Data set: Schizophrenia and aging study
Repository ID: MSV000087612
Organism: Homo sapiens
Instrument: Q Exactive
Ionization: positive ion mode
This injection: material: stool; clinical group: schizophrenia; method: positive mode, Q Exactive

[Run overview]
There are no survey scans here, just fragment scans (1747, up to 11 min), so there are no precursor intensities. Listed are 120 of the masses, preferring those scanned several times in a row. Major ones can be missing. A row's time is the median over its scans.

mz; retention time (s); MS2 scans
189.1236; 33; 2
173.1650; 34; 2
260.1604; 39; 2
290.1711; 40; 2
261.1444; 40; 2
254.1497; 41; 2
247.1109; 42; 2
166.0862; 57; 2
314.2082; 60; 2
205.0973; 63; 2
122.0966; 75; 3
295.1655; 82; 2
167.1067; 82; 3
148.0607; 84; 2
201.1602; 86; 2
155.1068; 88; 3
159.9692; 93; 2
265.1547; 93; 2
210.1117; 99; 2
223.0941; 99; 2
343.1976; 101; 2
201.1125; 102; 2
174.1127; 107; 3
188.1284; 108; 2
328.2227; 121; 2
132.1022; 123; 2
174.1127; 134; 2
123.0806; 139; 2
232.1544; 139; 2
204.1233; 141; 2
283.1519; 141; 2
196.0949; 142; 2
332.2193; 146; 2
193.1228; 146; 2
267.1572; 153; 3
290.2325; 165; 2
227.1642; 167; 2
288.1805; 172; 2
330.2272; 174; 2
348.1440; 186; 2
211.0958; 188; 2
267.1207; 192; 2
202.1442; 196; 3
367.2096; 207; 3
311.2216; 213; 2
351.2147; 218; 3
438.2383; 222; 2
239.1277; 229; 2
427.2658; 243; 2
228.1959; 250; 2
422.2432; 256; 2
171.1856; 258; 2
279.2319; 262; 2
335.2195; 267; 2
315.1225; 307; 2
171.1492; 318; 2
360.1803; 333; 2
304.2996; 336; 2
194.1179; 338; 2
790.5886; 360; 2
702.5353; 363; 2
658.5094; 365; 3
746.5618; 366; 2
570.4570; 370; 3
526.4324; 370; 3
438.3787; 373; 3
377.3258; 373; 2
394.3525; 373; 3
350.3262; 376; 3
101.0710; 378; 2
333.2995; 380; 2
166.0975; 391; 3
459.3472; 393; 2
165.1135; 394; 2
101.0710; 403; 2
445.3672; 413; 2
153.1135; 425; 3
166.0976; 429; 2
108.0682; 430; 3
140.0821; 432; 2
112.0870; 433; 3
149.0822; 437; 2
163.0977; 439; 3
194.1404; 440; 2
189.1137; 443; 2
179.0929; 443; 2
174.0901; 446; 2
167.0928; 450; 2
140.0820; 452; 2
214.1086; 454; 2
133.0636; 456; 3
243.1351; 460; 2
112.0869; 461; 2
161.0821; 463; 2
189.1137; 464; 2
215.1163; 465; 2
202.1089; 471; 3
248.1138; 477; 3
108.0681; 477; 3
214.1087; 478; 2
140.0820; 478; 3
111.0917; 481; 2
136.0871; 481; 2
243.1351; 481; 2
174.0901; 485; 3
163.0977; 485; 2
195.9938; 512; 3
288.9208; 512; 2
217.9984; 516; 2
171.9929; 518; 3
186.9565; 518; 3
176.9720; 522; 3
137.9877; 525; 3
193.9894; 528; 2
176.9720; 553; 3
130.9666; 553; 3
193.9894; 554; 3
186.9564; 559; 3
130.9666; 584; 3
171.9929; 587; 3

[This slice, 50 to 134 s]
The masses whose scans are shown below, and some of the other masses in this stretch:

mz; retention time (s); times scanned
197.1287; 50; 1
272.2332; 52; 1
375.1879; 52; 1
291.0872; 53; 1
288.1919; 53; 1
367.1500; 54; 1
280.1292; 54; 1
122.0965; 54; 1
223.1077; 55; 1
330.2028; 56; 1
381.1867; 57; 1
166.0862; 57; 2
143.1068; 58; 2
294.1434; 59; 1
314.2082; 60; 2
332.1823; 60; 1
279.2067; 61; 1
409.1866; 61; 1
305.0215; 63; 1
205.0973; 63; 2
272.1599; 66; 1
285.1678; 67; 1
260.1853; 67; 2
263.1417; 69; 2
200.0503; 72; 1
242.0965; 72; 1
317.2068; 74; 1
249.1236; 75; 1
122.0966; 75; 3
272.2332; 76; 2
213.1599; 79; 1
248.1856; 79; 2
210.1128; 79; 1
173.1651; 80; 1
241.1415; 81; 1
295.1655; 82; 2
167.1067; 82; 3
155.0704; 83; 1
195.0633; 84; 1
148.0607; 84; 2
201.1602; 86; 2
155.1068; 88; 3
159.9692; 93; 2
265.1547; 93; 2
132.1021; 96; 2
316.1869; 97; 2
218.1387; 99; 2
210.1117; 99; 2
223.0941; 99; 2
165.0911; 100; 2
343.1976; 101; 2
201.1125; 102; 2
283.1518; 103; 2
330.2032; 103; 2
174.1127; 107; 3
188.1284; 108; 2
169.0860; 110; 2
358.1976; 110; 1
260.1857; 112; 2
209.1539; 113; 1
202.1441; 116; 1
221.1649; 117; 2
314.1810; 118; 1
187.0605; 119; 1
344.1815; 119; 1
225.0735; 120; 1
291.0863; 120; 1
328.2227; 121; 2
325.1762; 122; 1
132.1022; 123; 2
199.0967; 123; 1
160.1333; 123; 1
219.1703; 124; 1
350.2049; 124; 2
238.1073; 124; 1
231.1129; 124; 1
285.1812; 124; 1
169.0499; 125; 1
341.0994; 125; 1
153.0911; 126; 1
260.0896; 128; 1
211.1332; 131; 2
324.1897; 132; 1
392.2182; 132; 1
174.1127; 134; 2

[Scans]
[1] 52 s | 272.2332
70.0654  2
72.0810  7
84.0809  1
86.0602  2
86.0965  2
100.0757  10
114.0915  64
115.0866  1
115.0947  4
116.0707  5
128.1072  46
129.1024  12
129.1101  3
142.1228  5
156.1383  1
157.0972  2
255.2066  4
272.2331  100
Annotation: Composition C14H30N3O2+; not identified further.
Fragment ions: m/z 272.2331 C14H30N3O2+ (precursor); m/z 255.2066 C14H27N2O2+ loss of NH3; m/z 142.1228 C8H16NO+; m/z 129.1024 C6H13N2O+; m/z 128.1072 C7H14NO+; m/z 116.0707 C5H10NO2+; m/z 114.0915 C6H12NO+; m/z 100.0757 C5H10NO+; m/z 72.0810 C4H10N+

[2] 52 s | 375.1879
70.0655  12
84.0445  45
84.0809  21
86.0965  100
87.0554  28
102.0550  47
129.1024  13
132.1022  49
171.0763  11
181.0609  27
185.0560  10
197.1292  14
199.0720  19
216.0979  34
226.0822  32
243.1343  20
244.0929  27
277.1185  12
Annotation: C15H27N4O7+; most likely C15H26N4O7 as [M+H]+. No structure assigned.
Fragment ions: m/z 277.1185 C14H17N2O4+; m/z 244.0929 C9H14N3O5+; m/z 243.1343 C11H19N2O4+; m/z 226.0822 C9H12N3O4+; m/z 216.0979 C8H14N3O4+; m/z 199.0720 C8H11N2O4+; m/z 197.1292 C10H17N2O2+; m/z 185.0560 C7H9N2O4+; m/z 181.0609 C8H9N2O3+; m/z 171.0763 C7H11N2O3+; m/z 132.1022 C6H14NO2+; m/z 129.1024 C6H13N2O+; m/z 102.0550 C4H8NO2+; m/z 87.0554 C3H7N2O+; m/z 86.0965 C5H12N+; m/z 84.0809 C5H10N+; m/z 84.0445 C4H6NO+; m/z 70.0655 C4H8N+
Possible structures for C15H26N4O7 [M+H]+ (probability): Asn-Glu-Ile, CCC(C)C(NC(=O)C(CCC(=O)O)NC(=O)C(N)CC(N)=O)C(=O)O, p=0.09; Asn-Glu-Leu, CC(C)CC(NC(=O)C(CCC(=O)O)NC(=O)C(N)CC(N)=O)C(=O)O, p=0.06; none of these, p=0.85

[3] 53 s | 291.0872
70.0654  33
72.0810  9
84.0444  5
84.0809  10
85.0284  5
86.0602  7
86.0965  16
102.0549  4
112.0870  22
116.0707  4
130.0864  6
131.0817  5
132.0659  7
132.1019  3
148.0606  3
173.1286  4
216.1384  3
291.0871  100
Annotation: Fragments with one fitting formula: 148.0606 C5H10NO4+, 132.1019 C6H14NO2+, 132.0659 C5H10NO3+, 131.0817 C5H11N2O2+, 130.0864 C6H12NO2+, 116.0707 C5H10NO2+, 112.0870 C5H10N3+, 102.0549 C4H8NO2+, 86.0965 C5H12N+, 86.0602 C4H8NO+, 85.0284 C4H5O2+, 84.0809 C5H10N+, 84.0444 C4H6NO+, 72.0810 C4H10N+, 70.0654 C4H8N+. Commonly read as 86.0965 (leucine or isoleucine immonium), 84.0809 (lysine or pipecolate immonium), 70.0654 (proline immonium), though other structures fit. Candidate ion formulas, none certain: C8H15N6O4S+, score 0.32. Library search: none.

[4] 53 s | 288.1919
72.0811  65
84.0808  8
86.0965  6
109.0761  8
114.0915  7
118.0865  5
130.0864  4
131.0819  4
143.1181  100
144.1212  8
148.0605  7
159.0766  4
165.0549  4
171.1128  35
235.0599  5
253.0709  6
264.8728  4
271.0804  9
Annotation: [M+H]+ of C13H25N3O4; a weak lead is Ala-Val-Val, CC(N)C(=O)NC(C(=O)NC(C(=O)O)C(C)C)C(C)C or something close to it.
Fragment ions: m/z 171.1128 C8H15N2O2+; m/z 159.0766 C6H11N2O3+; m/z 148.0605 C5H10NO4+; m/z 143.1181 C7H15N2O+; m/z 131.0819 C5H11N2O2+; m/z 118.0865 C5H12NO2+; m/z 114.0915 C6H12NO+; m/z 109.0761 C6H9N2+; m/z 86.0965 C5H12N+; m/z 84.0808 C5H10N+; m/z 72.0811 C4H10N+

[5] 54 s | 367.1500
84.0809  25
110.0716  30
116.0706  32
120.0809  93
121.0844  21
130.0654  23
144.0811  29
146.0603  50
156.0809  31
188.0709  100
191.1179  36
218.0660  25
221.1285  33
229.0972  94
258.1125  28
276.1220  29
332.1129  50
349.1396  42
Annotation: [M+H]+ of C17H22N2O7; a weak lead is 1-beta-D-Glucopyranosyl-L-tryptophan, NC(Cc1cn(C2OC(CO)C(O)C(O)C2O)c2ccccc12)C(=O)O or something close to it.
Fragment ions: m/z 349.1396 C17H21N2O6+ loss of H2O; m/z 332.1129 C17H18NO6+ loss of H2O + NH3; m/z 258.1125 C15H16NO3+; m/z 229.0972 C13H13N2O2+; m/z 221.1285 C12H17N2O2+; m/z 218.0660 C8H12NO6+; m/z 191.1179 C11H15N2O+; m/z 188.0709 C11H10NO2+; m/z 156.0809 C11H10N+; m/z 146.0603 C9H8NO+; m/z 144.0811 C10H10N+; m/z 130.0654 C9H8N+; m/z 120.0809 C8H10N+; m/z 116.0706 C5H10NO2+; m/z 84.0809 C5H10N+
Possible structures for C17H22N2O7 [M+H]+ (probability): 1-beta-D-Glucopyranosyl-L-tryptophan, NC(Cc1cn(C2OC(CO)C(O)C(O)C2O)c2ccccc12)C(=O)O, p=0.16; Tryptophan 2-C-mannoside, NC(Cc1c(C2OC(CO)C(O)C(O)C2O)[nH]c2ccccc12)C(=O)O, p=0.11; none of these, p=0.73

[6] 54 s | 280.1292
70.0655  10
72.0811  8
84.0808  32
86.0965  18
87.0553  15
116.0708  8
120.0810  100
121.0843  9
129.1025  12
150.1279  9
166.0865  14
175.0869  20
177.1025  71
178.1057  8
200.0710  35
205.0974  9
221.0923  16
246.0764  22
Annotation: C13H18N3O4+; most likely C13H17N3O4 as [M+H]+. No structure assigned. Likely class: Carboxylic acids and derivatives.
Fragment ions: m/z 221.0923 C11H13N2O3+ loss of C2H5NO; m/z 205.0974 C11H13N2O2+ loss of C2H5NO2; m/z 200.0710 C12H10NO2+; m/z 177.1025 C10H13N2O+; m/z 175.0869 C10H11N2O+; m/z 166.0865 C9H12NO2+; m/z 150.1279 C10H16N+; m/z 129.1025 C6H13N2O+; m/z 120.0810 C8H10N+; m/z 116.0708 C5H10NO2+; m/z 87.0553 C3H7N2O+; m/z 86.0965 C5H12N+; m/z 84.0808 C5H10N+; m/z 72.0811 C4H10N+; m/z 70.0655 C4H8N+
Possible structures for C13H17N3O4 [M+H]+ (probability): asparaginyl-phenylalanine, NC(=O)CC(N)C(=O)NC(Cc1ccccc1)C(=O)O, p=0.12; Gly-Phe-Gly, NCC(=O)NC(Cc1ccccc1)C(=O)NCC(=O)O, p=0.05; none of these, p=0.83

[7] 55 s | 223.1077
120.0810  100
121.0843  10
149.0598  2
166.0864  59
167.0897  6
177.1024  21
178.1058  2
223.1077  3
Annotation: Neutral formula C11H14N2O3 ([M+H]+); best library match Glycyl-L-phenylalanine, SMILES NCC(=O)NC(Cc1ccccc1)C(=O)O. (Organic acids and derivatives > Carboxylic acids and derivatives).
Fragment ions: m/z 223.1077 C11H15N2O3+ (precursor); m/z 177.1024 C10H13N2O+ loss of CH2O2; m/z 166.0864 C9H12NO2+ (piece *NC(Cc1ccccc1)C(=O)O); m/z 149.0598 C9H9O2+ (piece *C(Cc1ccccc1)C(=O)O); m/z 120.0810 C8H10N+ phenylalanine immonium

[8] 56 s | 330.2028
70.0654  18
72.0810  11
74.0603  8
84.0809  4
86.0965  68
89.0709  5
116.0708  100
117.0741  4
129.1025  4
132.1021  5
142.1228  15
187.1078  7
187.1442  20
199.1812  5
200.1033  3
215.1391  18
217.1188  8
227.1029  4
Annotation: [M+H]+ of C15H27N3O5; a weak lead is Ile-Thr-Pro, CCC(C)C(N)C(=O)NC(C(=O)N1CCCC1C(=O)O)C(C)O or something close to it. Likely class: Carboxylic acids and derivatives.
Fragment ions: m/z 227.1029 C10H15N2O4+; m/z 217.1188 C9H17N2O4+; m/z 215.1391 C10H19N2O3+; m/z 199.1812 C11H23N2O+; m/z 187.1442 C9H19N2O2+; m/z 187.1078 C8H15N2O3+; m/z 142.1228 C8H16NO+; m/z 132.1021 C6H14NO2+; m/z 129.1025 C6H13N2O+; m/z 116.0708 C5H10NO2+; m/z 89.0709 C3H9N2O+; m/z 86.0965 C5H12N+; m/z 84.0809 C5H10N+; m/z 74.0603 C3H8NO+; m/z 72.0810 C4H10N+; m/z 70.0654 C4H8N+
Possible structures for C15H27N3O5 [M+H]+ (probability): Ile-Thr-Pro, CCC(C)C(N)C(=O)NC(C(=O)N1CCCC1C(=O)O)C(C)O, p=0.09; Leu-Thr-Pro, CC(C)CC(N)C(=O)NC(C(=O)N1CCCC1C(=O)O)C(C)O, p=0.07; none of these, p=0.84

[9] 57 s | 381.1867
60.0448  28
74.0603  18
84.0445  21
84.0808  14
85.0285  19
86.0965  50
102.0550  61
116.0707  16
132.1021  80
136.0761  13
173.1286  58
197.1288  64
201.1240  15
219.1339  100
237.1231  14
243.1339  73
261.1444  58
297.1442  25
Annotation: C15H29N2O9+; most likely C15H28N2O9 as [M+H]+. No structure assigned.
Fragment ions: m/z 297.1442 C14H21N2O5+; m/z 261.1444 C11H21N2O5+; m/z 243.1339 C11H19N2O4+; m/z 237.1231 C12H17N2O3+; m/z 219.1339 C9H19N2O4+; m/z 201.1240 C9H17N2O3+; m/z 197.1288 C10H17N2O2+; m/z 173.1286 C8H17N2O2+; m/z 136.0761 C8H10NO+; m/z 132.1021 C6H14NO2+; m/z 116.0707 C5H10NO2+; m/z 102.0550 C4H8NO2+; m/z 86.0965 C5H12N+; m/z 85.0285 C4H5O2+; m/z 84.0808 C5H10N+; m/z 84.0445 C4H6NO+; m/z 74.0603 C3H8NO+; m/z 60.0448 C2H6NO+

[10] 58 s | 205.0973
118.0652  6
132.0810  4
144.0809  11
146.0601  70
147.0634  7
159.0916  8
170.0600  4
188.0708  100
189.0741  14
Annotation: Neutral formula C11H12N2O2 ([M+H]+); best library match Tryptophan, SMILES NC(Cc1c[nH]c2ccccc12)C(=O)O. The spectrum does not separate it from O=C(O)CNCc1c[nH]c2ccccc12.
Fragment ions: m/z 188.0708 C11H10NO2+ loss of NH3; m/z 170.0600 C11H8NO+ loss of H2O + NH3; m/z 159.0916 C10H11N2+ loss of CH2O2; m/z 146.0601 C9H8NO+ loss of C2H5NO; m/z 144.0809 C10H10N+ loss of CH3NO2; m/z 132.0810 C9H10N+ loss of C2H3NO2; m/z 118.0652 C8H8N+ loss of C3H5NO2

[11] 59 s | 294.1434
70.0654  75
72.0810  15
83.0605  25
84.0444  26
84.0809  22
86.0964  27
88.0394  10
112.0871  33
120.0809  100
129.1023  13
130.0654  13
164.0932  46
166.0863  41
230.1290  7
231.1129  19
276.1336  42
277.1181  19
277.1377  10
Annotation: [M+H]+ of C14H19N3O4; a weak lead is Gln-Phe, NC(=O)CCC(N)C(=O)NC(Cc1ccccc1)C(=O)O or something close to it. Likely class: Carboxylic acids and derivatives.
Fragment ions: m/z 277.1181 C14H17N2O4+ loss of NH3; m/z 276.1336 C14H18N3O3+ loss of H2O; m/z 231.1129 C13H15N2O2+ loss of CH5NO2; m/z 230.1290 C13H16N3O+ loss of CH2O2 + H2O; m/z 166.0863 C9H12NO2+; m/z 130.0654 C9H8N+; m/z 129.1023 C6H13N2O+; m/z 120.0809 C8H10N+; m/z 112.0871 C5H10N3+; m/z 88.0394 C3H6NO2+; m/z 86.0964 C5H12N+; m/z 84.0809 C5H10N+; m/z 84.0444 C4H6NO+; m/z 83.0605 C4H7N2+; m/z 72.0810 C4H10N+; m/z 70.0654 C4H8N+

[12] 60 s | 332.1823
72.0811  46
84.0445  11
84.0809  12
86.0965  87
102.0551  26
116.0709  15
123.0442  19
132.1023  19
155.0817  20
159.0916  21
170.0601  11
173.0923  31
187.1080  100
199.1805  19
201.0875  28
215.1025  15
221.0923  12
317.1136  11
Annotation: C14H26N3O6+; most likely C14H25N3O6 as [M+H]+. No structure assigned.
Fragment ions: m/z 221.0923 C11H13N2O3+; m/z 215.1025 C9H15N2O4+; m/z 201.0875 C8H13N2O4+; m/z 199.1805 C11H23N2O+; m/z 187.1080 C8H15N2O3+; m/z 173.0923 C7H13N2O3+; m/z 170.0601 C11H8NO+; m/z 159.0916 C10H11N2+; m/z 155.0817 C7H11N2O2+; m/z 132.1023 C6H14NO2+; m/z 123.0442 C7H7O2+; m/z 116.0709 C5H10NO2+; m/z 102.0551 C4H8NO2+; m/z 86.0965 C5H12N+; m/z 84.0809 C5H10N+; m/z 84.0445 C4H6NO+; m/z 72.0811 C4H10N+
Possible structures for C14H25N3O6 [M+H]+ (probability): Asp-Val-Val, CC(C)C(NC(=O)C(NC(=O)C(N)CC(=O)O)C(C)C)C(=O)O, p=0.14; none of these, p=0.86

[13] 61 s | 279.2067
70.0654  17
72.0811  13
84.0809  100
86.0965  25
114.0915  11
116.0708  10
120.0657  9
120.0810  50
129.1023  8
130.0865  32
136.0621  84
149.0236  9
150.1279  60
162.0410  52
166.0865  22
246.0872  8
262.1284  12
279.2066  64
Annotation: Best ion formula, uncertain: C16H27N2O2+.
Fragment ions: m/z 279.2066 C16H27N2O2+ (precursor); m/z 166.0865 C9H12NO2+; m/z 150.1279 C10H16N+; m/z 130.0865 C6H12NO2+; m/z 129.1023 C6H13N2O+; m/z 120.0810 C8H10N+; m/z 116.0708 C5H10NO2+; m/z 114.0915 C6H12NO+; m/z 86.0965 C5H12N+; m/z 84.0809 C5H10N+; m/z 72.0811 C4H10N+; m/z 70.0654 C4H8N+

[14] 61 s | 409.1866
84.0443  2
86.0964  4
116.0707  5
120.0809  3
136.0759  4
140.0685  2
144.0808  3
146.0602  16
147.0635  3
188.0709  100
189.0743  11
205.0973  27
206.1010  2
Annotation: Comes out with scan 10, and the two masses fit one molecule, C11H12N2O2, as [M+H]+ there and [2M+H]+ here. The ion is then C22H25N4O4+.
Fragment ions: m/z 205.0973 C11H13N2O2+; m/z 188.0709 C11H10NO2+; m/z 146.0602 C9H8NO+; m/z 116.0707 C5H10NO2+; m/z 86.0964 C5H12N+

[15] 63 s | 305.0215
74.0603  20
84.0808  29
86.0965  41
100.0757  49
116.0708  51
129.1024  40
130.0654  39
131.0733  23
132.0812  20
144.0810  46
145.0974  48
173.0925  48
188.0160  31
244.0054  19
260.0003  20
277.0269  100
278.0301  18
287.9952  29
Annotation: Probably not a sample metabolite as such: iron adduct ion, FeC12H13N2O4+. This scan alone may not settle the call.

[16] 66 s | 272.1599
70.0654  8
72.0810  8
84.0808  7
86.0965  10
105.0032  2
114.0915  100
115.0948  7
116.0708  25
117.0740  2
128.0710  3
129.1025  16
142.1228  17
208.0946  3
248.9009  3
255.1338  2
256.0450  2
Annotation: Best ion formula, uncertain: C12H22N3O4+.
Fragment ions: m/z 142.1228 C8H16NO+; m/z 129.1025 C6H13N2O+; m/z 116.0708 C5H10NO2+; m/z 114.0915 C6H12NO+; m/z 86.0965 C5H12N+; m/z 84.0808 C5H10N+; m/z 72.0810 C4H10N+; m/z 70.0654 C4H8N+

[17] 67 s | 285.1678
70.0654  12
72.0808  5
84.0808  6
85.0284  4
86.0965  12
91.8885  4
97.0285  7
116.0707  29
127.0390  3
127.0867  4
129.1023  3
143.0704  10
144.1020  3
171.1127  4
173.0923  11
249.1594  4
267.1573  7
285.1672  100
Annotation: Losses from the precursor: H2O to 267.1573. Fragments with one fitting formula: 143.0704 C7H11O3+, 129.1023 C6H13N2O+, 127.0867 C6H11N2O+, 127.0390 C6H7O3+, 97.0285 C5H5O2+, 86.0965 C5H12N+, 85.0284 C4H5O2+, 84.0808 C5H10N+, 72.0808 C4H10N+, 70.0654 C4H8N+. Commonly read as 86.0965 (leucine or isoleucine immonium), 84.0808 (lysine or pipecolate immonium), 70.0654 (proline immonium), though other structures fit. Candidate ion formulas, none certain: C11H21N6O3+, score 0.41. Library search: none.

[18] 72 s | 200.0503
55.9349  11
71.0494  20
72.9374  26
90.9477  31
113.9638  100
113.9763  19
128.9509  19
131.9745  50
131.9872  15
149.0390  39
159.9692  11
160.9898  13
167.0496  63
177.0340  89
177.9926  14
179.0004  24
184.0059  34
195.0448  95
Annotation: Losses from the precursor: C5H8 to 131.9872. Fragments with one fitting formula: 71.0494 C4H7O+. No formula scored well. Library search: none.

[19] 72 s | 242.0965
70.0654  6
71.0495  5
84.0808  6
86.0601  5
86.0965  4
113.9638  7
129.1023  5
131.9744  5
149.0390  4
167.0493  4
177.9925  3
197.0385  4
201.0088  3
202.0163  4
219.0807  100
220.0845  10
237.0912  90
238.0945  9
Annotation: Fragments with one fitting formula: 86.0601 C4H8NO+, 84.0808 C5H10N+, 70.0654 C4H8N+. No formula scored well. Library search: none.

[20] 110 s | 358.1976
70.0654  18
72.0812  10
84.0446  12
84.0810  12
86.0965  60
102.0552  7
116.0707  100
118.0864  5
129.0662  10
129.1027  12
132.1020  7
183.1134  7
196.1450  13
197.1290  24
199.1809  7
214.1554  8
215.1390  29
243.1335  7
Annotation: [M+H]+ of C16H27N3O6; a weak lead is Glu-Ile-Pro, CCC(C)C(NC(=O)C(N)CCC(=O)O)C(=O)N1CCCC1C(=O)O or something close to it. Likely class: Carboxylic acids and derivatives.
Fragment ions: m/z 243.1335 C11H19N2O4+; m/z 215.1390 C10H19N2O3+; m/z 214.1554 C10H20N3O2+; m/z 199.1809 C11H23N2O+; m/z 197.1290 C10H17N2O2+; m/z 196.1450 C10H18N3O+; m/z 183.1134 C9H15N2O2+; m/z 132.1020 C6H14NO2+; m/z 129.1027 C6H13N2O+; m/z 129.0662 C5H9N2O2+; m/z 118.0864 C5H12NO2+; m/z 116.0707 C5H10NO2+; m/z 102.0552 C4H8NO2+; m/z 86.0965 C5H12N+; m/z 84.0810 C5H10N+; m/z 84.0446 C4H6NO+; m/z 72.0812 C4H10N+; m/z 70.0654 C4H8N+
Possible structures for C16H27N3O6 [M+H]+ (probability): Glu-Ile-Pro, CCC(C)C(NC(=O)C(N)CCC(=O)O)C(=O)N1CCCC1C(=O)O, p=0.24; Glu-Leu-Pro, CC(C)CC(NC(=O)C(N)CCC(=O)O)C(=O)N1CCCC1C(=O)O, p=0.11; none of these, p=0.65

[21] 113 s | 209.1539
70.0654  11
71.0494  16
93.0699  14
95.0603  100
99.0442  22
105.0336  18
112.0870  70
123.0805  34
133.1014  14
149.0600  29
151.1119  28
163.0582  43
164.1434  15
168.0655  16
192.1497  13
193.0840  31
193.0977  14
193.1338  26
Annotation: Fragments with one fitting formula: 164.1434 C11H18N+, 151.1119 C10H15O+, 133.1014 C10H13+, 123.0805 C8H11O+, 99.0442 C5H7O2+, 93.0699 C7H9+, 71.0494 C4H7O+. No formula scored well. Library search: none.

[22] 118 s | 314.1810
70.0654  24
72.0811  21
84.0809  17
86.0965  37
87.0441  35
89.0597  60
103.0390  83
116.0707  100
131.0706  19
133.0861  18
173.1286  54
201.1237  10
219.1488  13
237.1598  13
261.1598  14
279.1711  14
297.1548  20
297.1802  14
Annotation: Best ion formula, uncertain: C12H28NO8+.
Fragment ions: m/z 297.1548 C12H25O8+ loss of NH3; m/z 133.0861 C6H13O3+; m/z 131.0706 C6H11O3+; m/z 103.0390 C4H7O3+; m/z 89.0597 C4H9O2+; m/z 87.0441 C4H7O2+

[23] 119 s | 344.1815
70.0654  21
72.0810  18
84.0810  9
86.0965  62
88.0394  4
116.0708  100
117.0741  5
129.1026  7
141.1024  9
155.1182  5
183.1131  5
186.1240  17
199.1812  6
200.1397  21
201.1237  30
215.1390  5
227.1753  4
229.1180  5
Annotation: [M+H]+ of C15H25N3O6; a weak lead is Asp-Ile-Pro, CCC(C)C(NC(=O)C(N)CC(=O)O)C(=O)N1CCCC1C(=O)O or something close to it.
Fragment ions: m/z 229.1180 C10H17N2O4+; m/z 227.1753 C12H23N2O2+; m/z 215.1390 C10H19N2O3+; m/z 201.1237 C9H17N2O3+; m/z 200.1397 C9H18N3O2+; m/z 199.1812 C11H23N2O+; m/z 186.1240 C8H16N3O2+; m/z 183.1131 C9H15N2O2+; m/z 155.1182 C8H15N2O+; m/z 141.1024 C7H13N2O+; m/z 129.1026 C6H13N2O+; m/z 116.0708 C5H10NO2+; m/z 86.0965 C5H12N+; m/z 84.0810 C5H10N+; m/z 72.0810 C4H10N+; m/z 70.0654 C4H8N+

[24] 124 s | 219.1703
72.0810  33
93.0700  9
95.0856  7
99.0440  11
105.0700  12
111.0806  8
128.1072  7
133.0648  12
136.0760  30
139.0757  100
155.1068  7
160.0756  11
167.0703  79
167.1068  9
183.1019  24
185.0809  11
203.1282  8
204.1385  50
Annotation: Best ion formula, uncertain: C10H23N2O3+. This ion alone may not settle the call. Much of the strong signal is not assigned to this ion.

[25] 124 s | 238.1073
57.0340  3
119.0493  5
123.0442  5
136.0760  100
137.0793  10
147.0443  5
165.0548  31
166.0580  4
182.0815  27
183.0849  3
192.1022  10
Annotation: Level 2: C12H15NO4 | [M+H]+ | CCC(=O)NC(Cc1ccc(O)cc1)C(=O)O Isomers are not excluded.
Fragment ions: m/z 192.1022 C11H14NO2+ loss of CH2O2; m/z 182.0815 C9H12NO3+ (piece *NC(Cc1ccc(O)cc1)C(=O)O); m/z 165.0548 C9H9O3+ (piece *C(Cc1ccc(O)cc1)C(=O)O); m/z 147.0443 C9H7O2+ loss of C3H9NO2; m/z 136.0760 C8H10NO+ tyrosine immonium; m/z 123.0442 C7H7O2+; m/z 119.0493 C8H7O+; m/z 57.0340 C3H5O+

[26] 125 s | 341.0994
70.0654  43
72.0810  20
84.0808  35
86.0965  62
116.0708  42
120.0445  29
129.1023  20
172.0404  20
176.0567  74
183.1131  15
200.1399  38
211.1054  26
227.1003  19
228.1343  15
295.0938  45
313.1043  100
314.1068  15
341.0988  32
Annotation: C15H13N6O4+; most likely C15H12N6O4 as [M+H]+. No structure assigned.

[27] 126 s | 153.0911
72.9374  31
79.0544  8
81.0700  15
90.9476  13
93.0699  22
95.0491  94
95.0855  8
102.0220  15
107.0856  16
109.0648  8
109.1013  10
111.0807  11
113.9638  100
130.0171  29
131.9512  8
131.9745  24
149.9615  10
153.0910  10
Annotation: C9H13O2+; most likely C9H12O2 as [M+H]+. No structure assigned. Much of the strong signal is not assigned to this ion.

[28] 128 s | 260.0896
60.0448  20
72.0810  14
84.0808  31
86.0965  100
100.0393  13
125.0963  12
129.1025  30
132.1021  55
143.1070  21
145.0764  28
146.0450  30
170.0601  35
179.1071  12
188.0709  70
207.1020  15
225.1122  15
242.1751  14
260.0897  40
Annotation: Elutes with scan 25, and the two masses fit one molecule, C12H15NO4, as [M+H]+ there and [M+Na]+ here. Going by this scan only: [M+Na]+ of C12H15NO4, probably 3-(4-hydroxyphenyl)-2-(propanoylamino)propanoic acid, CCC(=O)NC(Cc1ccc(O)cc1)C(=O)O. Likely class: Carboxylic acids and derivatives. This ion alone may not settle the call.
Fragment ions: m/z 260.0897 C12H15NNaO4+ (precursor); m/z 207.1020 C12H15O3+ loss of NNaO; m/z 188.0709 C11H10NO2+; m/z 179.1071 C11H15O2+ loss of CNNaO2; m/z 170.0601 C11H8NO+; m/z 146.0450 C5H8NO4+; m/z 125.0963 C8H13O+; m/z 100.0393 C4H6NO2+; m/z 86.0965 C5H12N+; m/z 84.0808 C5H10N+; m/z 72.0810 C4H10N+; m/z 60.0448 C2H6NO+

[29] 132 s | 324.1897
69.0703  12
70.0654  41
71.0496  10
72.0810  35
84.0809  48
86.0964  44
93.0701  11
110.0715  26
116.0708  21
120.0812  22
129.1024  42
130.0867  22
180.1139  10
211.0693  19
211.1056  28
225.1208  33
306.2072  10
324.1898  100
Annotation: C14H27N3NaO4+; most likely C14H27N3O4 as [M+Na]+. No structure assigned. This ion alone may not settle the call.
Fragment ions: m/z 324.1898 C14H27N3NaO4+ (precursor); m/z 225.1208 C9H18N2NaO3+ loss of C5H9NO; m/z 211.1056 C8H16N2NaO3+; m/z 211.0693 C7H12N2NaO4+; m/z 180.1139 C9H14N3O+; m/z 130.0867 C6H12NO2+; m/z 129.1024 C6H13N2O+; m/z 120.0812 C8H10N+; m/z 116.0708 C5H10NO2+; m/z 110.0715 C5H8N3+; m/z 93.0701 C7H9+; m/z 86.0964 C5H12N+; m/z 84.0809 C5H10N+; m/z 72.0810 C4H10N+; m/z 71.0496 C4H7O+; m/z 70.0654 C4H8N+; m/z 69.0703 C5H9+

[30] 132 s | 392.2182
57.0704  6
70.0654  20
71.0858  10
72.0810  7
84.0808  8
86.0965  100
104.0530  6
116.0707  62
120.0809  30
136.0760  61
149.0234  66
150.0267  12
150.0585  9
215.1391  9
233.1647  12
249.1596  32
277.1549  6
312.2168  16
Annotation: [M+H]+ of C20H29N3O5; a weak lead is Leu-Tyr-Pro, CC(C)CC(N)C(=O)NC(Cc1ccc(O)cc1)C(=O)N1CCCC1C(=O)O or something close to it. Likely class: Carboxylic acids and derivatives.
Fragment ions: m/z 277.1549 C15H21N2O3+; m/z 249.1596 C14H21N2O2+; m/z 233.1647 C14H21N2O+; m/z 215.1391 C10H19N2O3+; m/z 149.0234 C8H5O3+; m/z 136.0760 C8H10NO+; m/z 120.0809 C8H10N+; m/z 116.0707 C5H10NO2+; m/z 86.0965 C5H12N+; m/z 84.0808 C5H10N+; m/z 72.0810 C4H10N+; m/z 71.0858 C5H11+; m/z 70.0654 C4H8N+; m/z 57.0704 C4H9+

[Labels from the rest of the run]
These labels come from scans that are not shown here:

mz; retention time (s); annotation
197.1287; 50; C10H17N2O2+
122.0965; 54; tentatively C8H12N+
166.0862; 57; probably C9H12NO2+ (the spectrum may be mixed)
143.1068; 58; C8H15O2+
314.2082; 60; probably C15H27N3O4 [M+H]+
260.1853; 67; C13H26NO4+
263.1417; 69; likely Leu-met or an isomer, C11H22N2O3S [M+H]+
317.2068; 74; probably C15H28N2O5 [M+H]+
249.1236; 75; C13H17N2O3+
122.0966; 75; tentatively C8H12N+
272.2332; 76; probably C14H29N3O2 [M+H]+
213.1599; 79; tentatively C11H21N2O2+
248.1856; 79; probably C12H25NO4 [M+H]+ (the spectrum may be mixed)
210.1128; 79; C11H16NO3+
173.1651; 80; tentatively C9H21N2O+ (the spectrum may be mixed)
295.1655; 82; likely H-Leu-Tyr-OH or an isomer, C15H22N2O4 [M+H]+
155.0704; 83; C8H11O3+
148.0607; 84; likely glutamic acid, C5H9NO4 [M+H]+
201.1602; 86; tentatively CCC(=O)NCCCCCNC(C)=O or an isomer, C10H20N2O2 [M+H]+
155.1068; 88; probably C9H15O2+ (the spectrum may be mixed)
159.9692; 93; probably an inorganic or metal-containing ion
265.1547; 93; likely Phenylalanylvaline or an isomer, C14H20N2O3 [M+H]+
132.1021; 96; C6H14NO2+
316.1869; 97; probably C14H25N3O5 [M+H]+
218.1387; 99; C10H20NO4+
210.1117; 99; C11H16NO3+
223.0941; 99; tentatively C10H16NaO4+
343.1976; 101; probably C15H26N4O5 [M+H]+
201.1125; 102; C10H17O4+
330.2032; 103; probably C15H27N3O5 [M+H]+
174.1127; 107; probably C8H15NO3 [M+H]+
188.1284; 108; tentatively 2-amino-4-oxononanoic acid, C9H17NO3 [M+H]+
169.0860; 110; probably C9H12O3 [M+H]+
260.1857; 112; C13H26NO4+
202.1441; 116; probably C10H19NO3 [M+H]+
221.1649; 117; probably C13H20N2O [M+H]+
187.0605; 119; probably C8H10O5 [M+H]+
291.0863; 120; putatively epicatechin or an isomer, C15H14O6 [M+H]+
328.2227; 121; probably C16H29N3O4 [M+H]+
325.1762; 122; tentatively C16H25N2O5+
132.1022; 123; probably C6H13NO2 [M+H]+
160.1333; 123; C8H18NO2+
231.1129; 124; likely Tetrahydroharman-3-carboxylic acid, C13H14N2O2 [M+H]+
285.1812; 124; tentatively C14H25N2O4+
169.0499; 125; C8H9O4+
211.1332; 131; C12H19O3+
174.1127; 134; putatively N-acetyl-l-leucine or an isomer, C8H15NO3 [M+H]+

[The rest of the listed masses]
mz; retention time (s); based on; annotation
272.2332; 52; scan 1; C14H30N3O2+
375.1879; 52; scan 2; probably C15H26N4O7 [M+H]+
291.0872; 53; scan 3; no label
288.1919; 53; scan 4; tentatively Ala-Val-Val or an isomer, C13H25N3O4 [M+H]+
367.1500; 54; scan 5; tentatively 1-beta-D-Glucopyranosyl-L-tryptophan or an isomer, C17H22N2O7 [M+H]+
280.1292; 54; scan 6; probably C13H17N3O4 [M+H]+
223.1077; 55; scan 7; putatively Glycyl-L-phenylalanine, C11H14N2O3 [M+H]+
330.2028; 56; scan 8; tentatively Ile-Thr-Pro or an isomer, C15H27N3O5 [M+H]+
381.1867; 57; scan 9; probably C15H28N2O9 [M+H]+
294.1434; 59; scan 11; tentatively Gln-Phe or an isomer, C14H19N3O4 [M+H]+
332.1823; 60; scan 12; probably C14H25N3O6 [M+H]+
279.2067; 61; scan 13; tentatively C16H27N2O2+
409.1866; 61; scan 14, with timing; probably [2M+H]+ of the molecule that gives 205.0973 (putatively Tryptophan or an isomer)
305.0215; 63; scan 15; probably an iron adduct ion
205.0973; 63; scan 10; putatively Tryptophan or an isomer, C11H12N2O2 [M+H]+
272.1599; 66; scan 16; tentatively C12H22N3O4+
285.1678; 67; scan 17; no label
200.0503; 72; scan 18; no label
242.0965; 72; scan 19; no label
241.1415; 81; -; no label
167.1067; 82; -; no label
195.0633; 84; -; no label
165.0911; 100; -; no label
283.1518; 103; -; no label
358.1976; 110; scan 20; tentatively Glu-Ile-Pro or an isomer, C16H27N3O6 [M+H]+
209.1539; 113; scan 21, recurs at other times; no label (perhaps background, or a peak's tail)
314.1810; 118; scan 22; tentatively C12H28NO8+
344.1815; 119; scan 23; tentatively Asp-Ile-Pro or an isomer, C15H25N3O6 [M+H]+
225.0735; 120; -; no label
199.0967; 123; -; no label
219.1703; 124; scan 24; tentatively C10H23N2O3+ (the spectrum may be mixed)
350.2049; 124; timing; probably [M+Na]+ of the molecule that gives 328.2227 (C16H29N3O4)
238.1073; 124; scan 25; putatively CCC(=O)NC(Cc1ccc(O)cc1)C(=O)O, C12H15NO4 [M+H]+
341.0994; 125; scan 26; probably C15H12N6O4 [M+H]+
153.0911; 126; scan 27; probably C9H12O2 [M+H]+ (the spectrum may be mixed)
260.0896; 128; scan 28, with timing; likely 3-(4-hydroxyphenyl)-2-(propanoylamino)propanoic acid, C12H15NO4 [M+Na]+, though it may just be [M+Na]+ of the molecule that gives 238.1073 (putatively CCC(=O)NC(Cc1ccc(O)cc1)C(=O)O)
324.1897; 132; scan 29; probably C14H27N3O4 [M+Na]+
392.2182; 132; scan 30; tentatively Leu-Tyr-Pro or an isomer, C20H29N3O5 [M+H]+

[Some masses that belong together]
- At 63 s, 2 masses probably come from one molecule, putatively Tryptophan or an isomer (C11H12N2O2): 205.0973 [M+H]+ and 409.1866 [2M+H]+.
- At 121 s, 2 masses probably come from one molecule, C16H29N3O4: 328.2227 [M+H]+ and 350.2049 [M+Na]+.